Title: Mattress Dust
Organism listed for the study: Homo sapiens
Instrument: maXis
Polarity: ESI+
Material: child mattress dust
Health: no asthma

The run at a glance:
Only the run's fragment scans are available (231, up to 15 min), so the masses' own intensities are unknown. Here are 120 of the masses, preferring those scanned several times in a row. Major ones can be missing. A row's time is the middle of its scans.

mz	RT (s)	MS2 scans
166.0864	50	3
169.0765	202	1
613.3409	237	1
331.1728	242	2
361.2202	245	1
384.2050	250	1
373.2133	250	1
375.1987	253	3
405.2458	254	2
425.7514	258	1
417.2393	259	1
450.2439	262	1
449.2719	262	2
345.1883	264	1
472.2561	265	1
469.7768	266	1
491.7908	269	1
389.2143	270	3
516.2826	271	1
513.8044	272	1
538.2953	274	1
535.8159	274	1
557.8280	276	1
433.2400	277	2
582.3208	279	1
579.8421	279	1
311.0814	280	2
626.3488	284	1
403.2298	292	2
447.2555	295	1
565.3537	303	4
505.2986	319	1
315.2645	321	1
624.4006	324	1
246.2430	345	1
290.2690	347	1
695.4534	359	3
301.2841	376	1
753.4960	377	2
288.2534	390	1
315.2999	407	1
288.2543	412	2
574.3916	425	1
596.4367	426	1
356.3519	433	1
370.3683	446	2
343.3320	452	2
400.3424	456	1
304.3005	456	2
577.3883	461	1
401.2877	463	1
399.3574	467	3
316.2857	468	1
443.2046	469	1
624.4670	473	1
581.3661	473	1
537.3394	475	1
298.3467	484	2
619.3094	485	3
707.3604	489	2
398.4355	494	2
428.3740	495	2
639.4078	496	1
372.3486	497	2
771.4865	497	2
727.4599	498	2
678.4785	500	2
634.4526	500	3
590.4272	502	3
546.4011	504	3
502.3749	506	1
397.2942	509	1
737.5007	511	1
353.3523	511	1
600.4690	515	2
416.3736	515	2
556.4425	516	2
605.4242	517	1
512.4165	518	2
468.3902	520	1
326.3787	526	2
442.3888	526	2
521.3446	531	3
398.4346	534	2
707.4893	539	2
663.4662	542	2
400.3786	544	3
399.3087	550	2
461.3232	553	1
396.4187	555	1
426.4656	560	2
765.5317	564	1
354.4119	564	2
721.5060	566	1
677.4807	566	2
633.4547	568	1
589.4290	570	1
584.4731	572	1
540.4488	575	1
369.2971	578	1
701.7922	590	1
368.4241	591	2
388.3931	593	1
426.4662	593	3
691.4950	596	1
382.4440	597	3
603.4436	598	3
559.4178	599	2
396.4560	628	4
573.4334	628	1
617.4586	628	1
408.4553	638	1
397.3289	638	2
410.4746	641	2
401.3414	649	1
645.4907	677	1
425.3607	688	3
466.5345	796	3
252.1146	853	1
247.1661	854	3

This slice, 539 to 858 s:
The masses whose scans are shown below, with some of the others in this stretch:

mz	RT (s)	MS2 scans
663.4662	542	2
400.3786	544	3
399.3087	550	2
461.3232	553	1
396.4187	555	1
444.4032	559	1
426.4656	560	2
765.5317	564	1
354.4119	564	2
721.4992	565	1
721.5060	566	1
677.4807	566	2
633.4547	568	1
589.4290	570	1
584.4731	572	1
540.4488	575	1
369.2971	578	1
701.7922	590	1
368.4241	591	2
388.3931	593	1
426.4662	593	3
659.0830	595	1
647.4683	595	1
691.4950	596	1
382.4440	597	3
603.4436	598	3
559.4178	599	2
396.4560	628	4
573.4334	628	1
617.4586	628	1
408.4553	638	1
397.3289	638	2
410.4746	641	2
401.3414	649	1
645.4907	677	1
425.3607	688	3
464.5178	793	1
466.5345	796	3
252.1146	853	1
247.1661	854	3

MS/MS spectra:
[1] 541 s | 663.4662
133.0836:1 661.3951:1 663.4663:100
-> The ion is C33H68NaO11+. Another ion of the same compound would help confirm this.

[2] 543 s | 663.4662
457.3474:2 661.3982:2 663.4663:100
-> C33H68NaO11+; most likely C33H68O11 as [M+Na]+. No structure assigned. Another ion of the same compound would help confirm this. Estimated probability 0.70.
Fragment ions: 663.4663 = precursor | 457.3474 = C24H50NaO6+

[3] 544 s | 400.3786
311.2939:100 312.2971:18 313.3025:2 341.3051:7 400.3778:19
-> Tentatively 2-hydroxyethyl-dimethyl-(2-octadecanoyloxyethyl)azanium, CCCCCCCCCCCCCCCCCC(=O)OCC[N+](C)(C)CCO or a related isomer (C24H50NO3, [M]+). Estimated probability 0.59.
Fragment ions: 400.3778 = precursor | 341.3051 = C21H41O3+ | 311.2939 = C20H39O2+

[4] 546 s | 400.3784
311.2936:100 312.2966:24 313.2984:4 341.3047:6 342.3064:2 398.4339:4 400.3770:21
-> Tentatively 2-hydroxyethyl-dimethyl-(2-octadecanoyloxyethyl)azanium, CCCCCCCCCCCCCCCCCC(=O)OCC[N+](C)(C)CCO or a related isomer (C24H50NO3, [M]+). Estimated probability 0.59.
Fragment ions: 400.3770 = precursor | 341.3047 = C21H41O3+ | 311.2936 = C20H39O2+

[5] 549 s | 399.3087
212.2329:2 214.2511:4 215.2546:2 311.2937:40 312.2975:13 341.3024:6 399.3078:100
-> Tentatively 2-[2-[2-(2-tridecan-7-yloxyethoxy)ethoxy]ethoxy]ethanol, CCCCCCC(CCCCCC)OCCOCCOCCOCCO or a related isomer (C21H44O5, [M+Na]+). Another ion of the same compound would help confirm this. Estimated probability 0.52.
Fragment ions: 399.3078 = precursor | 341.3024 = C21H41O3+ | 311.2937 = C20H39O2+

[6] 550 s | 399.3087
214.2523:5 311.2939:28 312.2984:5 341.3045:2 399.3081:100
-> Tentatively 2-[2-[2-(2-tridecan-7-yloxyethoxy)ethoxy]ethoxy]ethanol, CCCCCCC(CCCCCC)OCCOCCOCCOCCO or a related isomer (C21H44O5, [M+Na]+). Estimated probability 0.51. Likely class: Organooxygen compounds. Another ion of the same compound would help confirm this.
Fragment ions: 399.3081 = precursor | 341.3045 = C21H41O3+ | 311.2939 = C20H39O2+

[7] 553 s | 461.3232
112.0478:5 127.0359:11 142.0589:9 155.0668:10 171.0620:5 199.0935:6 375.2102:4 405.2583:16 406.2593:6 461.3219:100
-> C26H46NaO5+; most likely C26H46O5 as [M+Na]+. No structure assigned. Estimated probability 0.88. Likely class: Benzene and substituted derivatives.
Fragment ions: 461.3219 = precursor | 405.2583 = C22H38NaO5+ | 375.2102 = C20H32NaO5+ | 199.0935 = C8H16NaO4+ | 171.0620 = C6H12NaO4+ | 155.0668 = C6H12NaO3+ | 127.0359 = C4H8NaO3+

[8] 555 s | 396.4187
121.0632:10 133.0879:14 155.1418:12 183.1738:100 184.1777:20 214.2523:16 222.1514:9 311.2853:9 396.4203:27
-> Ranked ion formulas (unconfirmed): C26H54NO+, score 0.85. Top candidate: [M+H]+ of C26H53NO. If C26H54NO+: fragments: 214.2523 C14H32N+, 183.1738 C12H23O+, 155.1418 C10H19O+. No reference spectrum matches.

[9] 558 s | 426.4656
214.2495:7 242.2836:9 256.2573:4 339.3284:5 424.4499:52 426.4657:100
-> Ranked ion formulas (unconfirmed): C28H60NO+, score 0.51. Top candidate: [M+H]+ of C28H59NO. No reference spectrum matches.

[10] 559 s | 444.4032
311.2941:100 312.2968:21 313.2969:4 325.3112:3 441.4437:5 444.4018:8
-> Tentative composition C26H54NO4+. Estimated probability 0.68.
Ranked candidates for C26H54NO4 [M]+: CCCCCCCCCCCCCCCCCC(=O)OCC[N+](C)(C)CCOCCO (in silico): 0.11 | something else: 0.89
Fragment ions: 444.4018 = precursor | 311.2941 = C20H39O2+

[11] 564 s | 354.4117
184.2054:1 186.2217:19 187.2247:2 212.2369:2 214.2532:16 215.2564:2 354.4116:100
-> The ion is C24H52N+. Estimated probability 1.00.
Fragment ions: 354.4116 = precursor | 214.2532 = C14H32N+ | 212.2369 = C14H30N+ | 186.2217 = C12H28N+ | 184.2054 = C12H26N+

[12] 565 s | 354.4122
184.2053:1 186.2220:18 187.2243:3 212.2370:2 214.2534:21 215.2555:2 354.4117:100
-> The ion is C24H52N+. Estimated probability 1.00.
Fragment ions: 354.4117 = precursor | 214.2534 = C14H32N+ | 212.2370 = C14H30N+ | 186.2220 = C12H28N+ | 184.2053 = C12H26N+

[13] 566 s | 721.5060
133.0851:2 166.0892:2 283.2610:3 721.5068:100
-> C36H74NaO12+; most likely C36H74O12 as [M+Na]+. No structure assigned. Another ion of the same compound would help confirm this. Estimated probability 0.87.
Fragment ions: 721.5068 = precursor | 283.2610 = C18H35O2+ | 133.0851 = C6H13O3+

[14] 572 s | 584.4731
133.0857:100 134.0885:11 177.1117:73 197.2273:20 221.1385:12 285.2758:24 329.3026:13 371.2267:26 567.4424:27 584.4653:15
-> Tentatively CCCCCCCCCCCCCCOCCOCCOCCOCCOCCOCCOCCOCCO or a related isomer (C30H62O9, [M+NH4]+). Estimated probability 0.52. Likely class: Organooxygen compounds.
Fragment ions: 567.4424 = C30H63O9+ | 371.2267 = C16H35O9+ | 285.2758 = C18H37O2+ | 221.1385 = C10H21O5+ | 197.2273 = C14H29+ | 177.1117 = C8H17O4+ | 133.0857 = C6H13O3+

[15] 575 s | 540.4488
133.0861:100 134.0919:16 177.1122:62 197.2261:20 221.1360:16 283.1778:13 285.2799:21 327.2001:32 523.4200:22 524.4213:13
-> C28H62NO8+; most likely C28H58O8 as [M+NH4]+. No structure assigned. A better scan would help confirm this. Estimated probability 0.85.
Ranked candidates for C28H58O8 [M+NH4]+: CCCCCCCCCCCCCCOCCOCCOCCOCCOCCOCCOCCO: 0.36 | something else: 0.64
Fragment ions: 524.4213 = C27H58NO8+ | 523.4200 = C28H59O8+ | 327.2001 = C14H31O8+ | 285.2799 = C18H37O2+ | 197.2261 = C14H29+

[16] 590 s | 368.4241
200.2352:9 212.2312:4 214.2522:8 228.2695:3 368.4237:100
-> The ion is C25H54N+. Estimated probability 0.96.
Ranked candidates for C25H54N [M]+: dodecyl-dimethyl-undecylazanium, CCCCCCCCCCCC[N+](C)(C)CCCCCCCCCCC: 0.10 | something else: 0.90
Fragment ions: 368.4237 = precursor | 228.2695 = C15H34N+ | 214.2522 = C14H32N+ | 200.2352 = C13H30N+

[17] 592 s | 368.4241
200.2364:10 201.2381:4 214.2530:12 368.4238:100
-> The ion is C25H54N+. Estimated probability 0.99.
Ranked candidates for C25H54N [M]+: dodecyl-dimethyl-undecylazanium, CCCCCCCCCCCC[N+](C)(C)CCCCCCCCCCC: 0.07 | dodecyl-dimethyl-(5,7,7-trimethyloctyl)azanium, CCCCCCCCCCCC[N+](C)(C)CCCCC(C)CC(C)(C)C: 0.03 | something else: 0.90
Fragment ions: 368.4238 = precursor | 214.2530 = C14H32N+ | 200.2364 = C13H30N+

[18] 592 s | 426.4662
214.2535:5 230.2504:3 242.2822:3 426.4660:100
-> Tentative composition C28H60NO+. Estimated probability 0.78.
Ranked candidates: dodecyl-(14-hydroxytetradecyl)-dimethylazanium, CCCCCCCCCCCC[N+](C)(C)CCCCCCCCCCCCCCO as [M]+: 0.08 | 8-(diheptylamino)tetradecan-1-ol, CCCCCCCN(CCCCCCC)C(CCCCCC)CCCCCCCO as [M+H]+: 0.04 | 1-(tetradecylamino)tetradecan-2-ol, CCCCCCCCCCCCCCNCC(O)CCCCCCCCCCCC as [M+H]+: 0.03 | something else: 0.85
Fragment ions: 426.4660 = precursor | 242.2822 = C16H36N+ | 230.2504 = C14H32NO+ | 214.2535 = C14H32N+

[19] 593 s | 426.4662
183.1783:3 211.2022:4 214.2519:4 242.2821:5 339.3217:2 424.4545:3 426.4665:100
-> Tentative composition C28H60NO+. A better scan would help confirm this.

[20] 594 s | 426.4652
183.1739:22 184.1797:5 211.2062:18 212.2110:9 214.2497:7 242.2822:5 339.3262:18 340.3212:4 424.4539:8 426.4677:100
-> Tentative composition C28H60NO+. A better scan would help confirm this. Estimated probability 0.76.
Fragment ions: 426.4677 = precursor | 242.2822 = C16H36N+ | 211.2062 = C14H27O+ | 183.1739 = C12H23O+

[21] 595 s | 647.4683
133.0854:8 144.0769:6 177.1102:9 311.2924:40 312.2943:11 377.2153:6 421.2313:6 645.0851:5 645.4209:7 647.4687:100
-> C33H68NaO10+; most likely C33H68O10 as [M+Na]+. No structure assigned. A better scan would help confirm this. Estimated probability 0.72.
Ranked candidates for C33H68O10 [M+Na]+: CCCCCCCCCCCCCCCOCCOCCOCCOCCOCCOCCOCCOCCOCCO: 0.17 | CCCCCCCCCCCCOCC(C)OCC(C)OCC(C)OCCOCCOCCOCCOCCOCCO: 0.07 | CCCCCCCCCCCCCOCCOCCOCCOCCOCCOCCOCCOCCOCCOCC: 0.06 | something else: 0.70
Fragment ions: 647.4687 = precursor | 377.2153 = C16H34NaO8+ | 311.2924 = C20H39O2+ | 177.1102 = C8H17O4+ | 133.0854 = C6H13O3+

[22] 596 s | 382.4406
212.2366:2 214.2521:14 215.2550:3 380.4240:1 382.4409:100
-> Tentatively Didodecyl-dimethylammonium, CCCCCCCCCCCC[N+](C)(C)CCCCCCCCCCCC or a related isomer (C26H56N, [M]+). Estimated probability 0.53.
Ranked candidates for C26H56N [M]+: Didodecyl-dimethylammonium, CCCCCCCCCCCC[N+](C)(C)CCCCCCCCCCCC: 0.46 | something else: 0.54
Fragment ions: 382.4409 = precursor | 214.2521 = C14H32N+ | 212.2366 = C14H30N+

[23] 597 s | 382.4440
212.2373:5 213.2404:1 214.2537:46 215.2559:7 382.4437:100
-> Tentatively Didodecyl-dimethylammonium, CCCCCCCCCCCC[N+](C)(C)CCCCCCCCCCCC or a related isomer (C26H56N, [M]+). A better scan would help confirm this. Estimated probability 0.69.
Ranked candidates for C26H56N [M]+: Didodecyl-dimethylammonium, CCCCCCCCCCCC[N+](C)(C)CCCCCCCCCCCC: 0.37 | something else: 0.63
Fragment ions: 382.4437 = precursor | 214.2537 = C14H32N+ | 212.2373 = C14H30N+

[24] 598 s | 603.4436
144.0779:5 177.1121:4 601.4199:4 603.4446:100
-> C31H64NaO9+; most likely C31H64O9 as [M+Na]+. No structure assigned. A better scan would help confirm this. Estimated probability 0.77.
Ranked candidates for C31H64O9 [M+Na]+: CCCCCCCCCCCCCOCCOCCOCCOCCOCCOCCOCCOCCOCC: 0.12 | CCCCCCCCCCCCCCCOCCOCCOCCOCCOCCOCCOCCOCCO: 0.04 | CCCCCCCCCCCCOCC(C)OCC(C)OCC(C)OCCOCCOCCOCCOCCO: 0.03 | something else: 0.81

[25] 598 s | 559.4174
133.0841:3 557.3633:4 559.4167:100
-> Tentative composition C29H60NaO8+. Another ion of the same compound would help confirm this.

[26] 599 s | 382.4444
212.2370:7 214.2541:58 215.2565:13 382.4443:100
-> Tentatively Didodecyl-dimethylammonium, CCCCCCCCCCCC[N+](C)(C)CCCCCCCCCCCC or a related isomer (C26H56N, [M]+). A better scan would help confirm this. Estimated probability 0.66.
Ranked candidates for C26H56N [M]+: Didodecyl-dimethylammonium, CCCCCCCCCCCC[N+](C)(C)CCCCCCCCCCCC: 0.37 | something else: 0.63
Fragment ions: 382.4443 = precursor | 214.2541 = C14H32N+ | 212.2370 = C14H30N+

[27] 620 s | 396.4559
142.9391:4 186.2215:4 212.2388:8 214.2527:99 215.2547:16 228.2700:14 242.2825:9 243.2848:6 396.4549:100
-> The ion is C27H58N+. Estimated probability 0.96.
Fragment ions: 396.4549 = precursor | 242.2825 = C16H36N+ | 228.2700 = C15H34N+ | 214.2527 = C14H32N+ | 212.2388 = C14H30N+ | 186.2215 = C12H28N+

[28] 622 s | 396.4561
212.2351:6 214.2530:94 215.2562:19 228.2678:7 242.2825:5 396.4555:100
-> The ion is C27H58N+. Estimated probability 0.96.
Fragment ions: 396.4555 = precursor | 242.2825 = C16H36N+ | 228.2678 = C15H34N+ | 214.2530 = C14H32N+ | 212.2351 = C14H30N+

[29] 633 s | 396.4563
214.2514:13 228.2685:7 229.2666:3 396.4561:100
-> C27H58N+; most likely C27H58N as [M]+. No structure assigned. Estimated probability 0.96.
Ranked candidates for C27H58N [M]+: dodecyl-dimethyl-tridecylazanium, CCCCCCCCCCCCC[N+](C)(C)CCCCCCCCCCCC: 0.47 | something else: 0.53
Fragment ions: 396.4561 = precursor | 228.2685 = C15H34N+ | 214.2514 = C14H32N+

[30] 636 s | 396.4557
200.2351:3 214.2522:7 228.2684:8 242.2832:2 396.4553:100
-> The ion is C27H58N+. Estimated probability 0.93.
Ranked candidates: dodecyl-dimethyl-tridecylazanium, CCCCCCCCCCCCC[N+](C)(C)CCCCCCCCCCCC as [M]+: 0.24 | N-dodecyl-N-ethyltridecan-1-amine, CCCCCCCCCCCCCN(CC)CCCCCCCCCCCC as [M+H]+: 0.05 | something else: 0.71
Fragment ions: 396.4553 = precursor | 242.2832 = C16H36N+ | 228.2684 = C15H34N+ | 214.2522 = C14H32N+ | 200.2351 = C13H30N+

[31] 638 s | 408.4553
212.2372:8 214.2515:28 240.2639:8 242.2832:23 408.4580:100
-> Tentative composition C28H58N+. Estimated probability 0.82.
Ranked candidates for C28H57N [M+H]+: N-[(E)-tetradec-2-enyl]tetradecan-1-amine, CCCCCCCCCCCC=CCNCCCCCCCCCCCCCC: 0.42 | something else: 0.58
Fragment ions: 408.4580 = precursor | 242.2832 = C16H36N+ | 214.2515 = C14H32N+ | 212.2372 = C14H30N+

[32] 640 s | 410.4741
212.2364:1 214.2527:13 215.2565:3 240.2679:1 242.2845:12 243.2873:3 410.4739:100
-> Ranked ion formulas (unconfirmed): C28H60N+, score 0.38. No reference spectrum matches.

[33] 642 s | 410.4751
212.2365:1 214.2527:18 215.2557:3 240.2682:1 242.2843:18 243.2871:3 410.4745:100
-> Ranked ion formulas (unconfirmed): C28H60N+, score 0.20. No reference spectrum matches.

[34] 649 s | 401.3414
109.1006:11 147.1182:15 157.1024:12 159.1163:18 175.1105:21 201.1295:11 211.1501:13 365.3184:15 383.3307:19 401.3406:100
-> C27H45O2+; most likely C27H44O2 as [M+H]+. No structure assigned. Estimated probability 0.85.
Fragment ions: 401.3406 = precursor | 383.3307 = C27H43O+ | 365.3184 = C27H41+ | 211.1501 = C16H19+ | 201.1295 = C14H17O+ | 175.1105 = C12H15O+ | 159.1163 = C12H15+ | 157.1024 = C12H13+ | 147.1182 = C11H15+ | 109.1006 = C8H13+

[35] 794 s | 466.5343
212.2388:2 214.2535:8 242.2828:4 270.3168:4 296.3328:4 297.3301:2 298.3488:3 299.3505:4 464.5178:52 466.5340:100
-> The ion is C32H68N+. A better scan would help confirm this.

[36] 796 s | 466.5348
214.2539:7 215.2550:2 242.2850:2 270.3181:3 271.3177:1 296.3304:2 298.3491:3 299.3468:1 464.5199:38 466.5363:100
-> The ion is C32H68N+. A better scan would help confirm this.

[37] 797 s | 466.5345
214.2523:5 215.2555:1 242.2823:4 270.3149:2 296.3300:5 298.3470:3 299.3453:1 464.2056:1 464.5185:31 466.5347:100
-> The ion is C32H68N+. A better scan would help confirm this.

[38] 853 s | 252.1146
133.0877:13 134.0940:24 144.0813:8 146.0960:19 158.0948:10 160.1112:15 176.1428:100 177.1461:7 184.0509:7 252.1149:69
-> Ranked ion formulas (unconfirmed): C14H19ClNO+, score 0.42. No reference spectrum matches.

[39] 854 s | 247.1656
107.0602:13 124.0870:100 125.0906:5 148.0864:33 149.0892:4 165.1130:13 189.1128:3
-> Tentative composition C12H19N6+. Estimated probability 0.74.
Fragment ions: 165.1130 = C8H13N4+ | 148.0864 = C8H10N3+ | 124.0870 = C6H10N3+ | 107.0602 = C6H7N2+

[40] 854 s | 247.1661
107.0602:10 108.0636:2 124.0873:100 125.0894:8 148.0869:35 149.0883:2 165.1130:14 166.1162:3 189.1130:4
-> Tentative composition C12H19N6+. Estimated probability 0.74.
Fragment ions: 165.1130 = C8H13N4+ | 148.0869 = C8H10N3+ | 124.0873 = C6H10N3+ | 107.0602 = C6H7N2+

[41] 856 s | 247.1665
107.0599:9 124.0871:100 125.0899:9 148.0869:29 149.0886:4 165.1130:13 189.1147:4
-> Tentative composition C12H19N6+. Estimated probability 0.74.
Fragment ions: 189.1147 = C10H13N4+ | 165.1130 = C8H13N4+ | 148.0869 = C8H10N3+ | 124.0871 = C6H10N3+ | 107.0599 = C6H7N2+

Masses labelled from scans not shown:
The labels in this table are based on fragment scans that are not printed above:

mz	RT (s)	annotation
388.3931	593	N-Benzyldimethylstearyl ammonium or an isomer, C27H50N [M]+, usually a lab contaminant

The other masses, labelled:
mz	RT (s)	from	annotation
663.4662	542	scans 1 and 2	probably C33H68O11 [M+Na]+
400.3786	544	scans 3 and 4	tentatively 2-hydroxyethyl-dimethyl-(2-octadecanoyloxyethyl)azanium or an isomer, C24H50NO3 [M]+, usually a lab contaminant
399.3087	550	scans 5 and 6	tentatively 2-[2-[2-(2-tridecan-7-yloxyethoxy)ethoxy]ethoxy]ethanol or an isomer, C21H44O5 [M+Na]+, usually a lab contaminant
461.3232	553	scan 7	probably C26H46O5 [M+Na]+
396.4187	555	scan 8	unassigned
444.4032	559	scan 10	tentatively C26H54NO4+
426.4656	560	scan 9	unassigned
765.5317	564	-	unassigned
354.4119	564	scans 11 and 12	C24H52N+
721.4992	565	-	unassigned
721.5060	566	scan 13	probably C36H74O12 [M+Na]+
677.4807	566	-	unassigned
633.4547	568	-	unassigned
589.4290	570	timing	probably [M+Na]+ of the molecule that gives 584.4731 (tentatively CCCCCCCCCCCCCCOCCOCCOCCOCCOCCOCCOCCOCCO or an isomer), usually a lab contaminant
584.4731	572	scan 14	tentatively CCCCCCCCCCCCCCOCCOCCOCCOCCOCCOCCOCCOCCO or an isomer, C30H62O9 [M+NH4]+, usually a lab contaminant
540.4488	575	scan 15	probably C28H58O8 [M+NH4]+
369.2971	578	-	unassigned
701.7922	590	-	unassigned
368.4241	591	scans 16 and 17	C25H54N+
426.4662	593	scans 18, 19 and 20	tentatively C28H60NO+
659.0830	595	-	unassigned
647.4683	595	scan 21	probably C33H68O10 [M+Na]+
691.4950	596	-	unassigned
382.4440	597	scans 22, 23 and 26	tentatively Didodecyl-dimethylammonium or an isomer, C26H56N [M]+, usually a lab contaminant
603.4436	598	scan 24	probably C31H64O9 [M+Na]+
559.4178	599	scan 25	tentatively C29H60NaO8+
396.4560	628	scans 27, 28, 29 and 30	probably C27H58N [M]+
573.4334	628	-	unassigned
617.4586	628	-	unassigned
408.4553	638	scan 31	tentatively C28H58N+
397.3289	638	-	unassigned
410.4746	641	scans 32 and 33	unassigned
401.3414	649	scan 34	probably C27H44O2 [M+H]+
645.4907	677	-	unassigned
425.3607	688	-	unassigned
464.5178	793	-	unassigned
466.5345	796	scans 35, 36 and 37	probably C32H68N+
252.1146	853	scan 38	unassigned
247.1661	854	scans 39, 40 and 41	tentatively C12H19N6+

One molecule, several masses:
- At 572 s, 2 masses probably come from one molecule, tentatively CCCCCCCCCCCCCCOCCOCCOCCOCCOCCOCCOCCOCCO or an isomer (C30H62O9), usually a lab contaminant: 584.4731 [M+NH4]+ and 589.4290 [M+Na]+.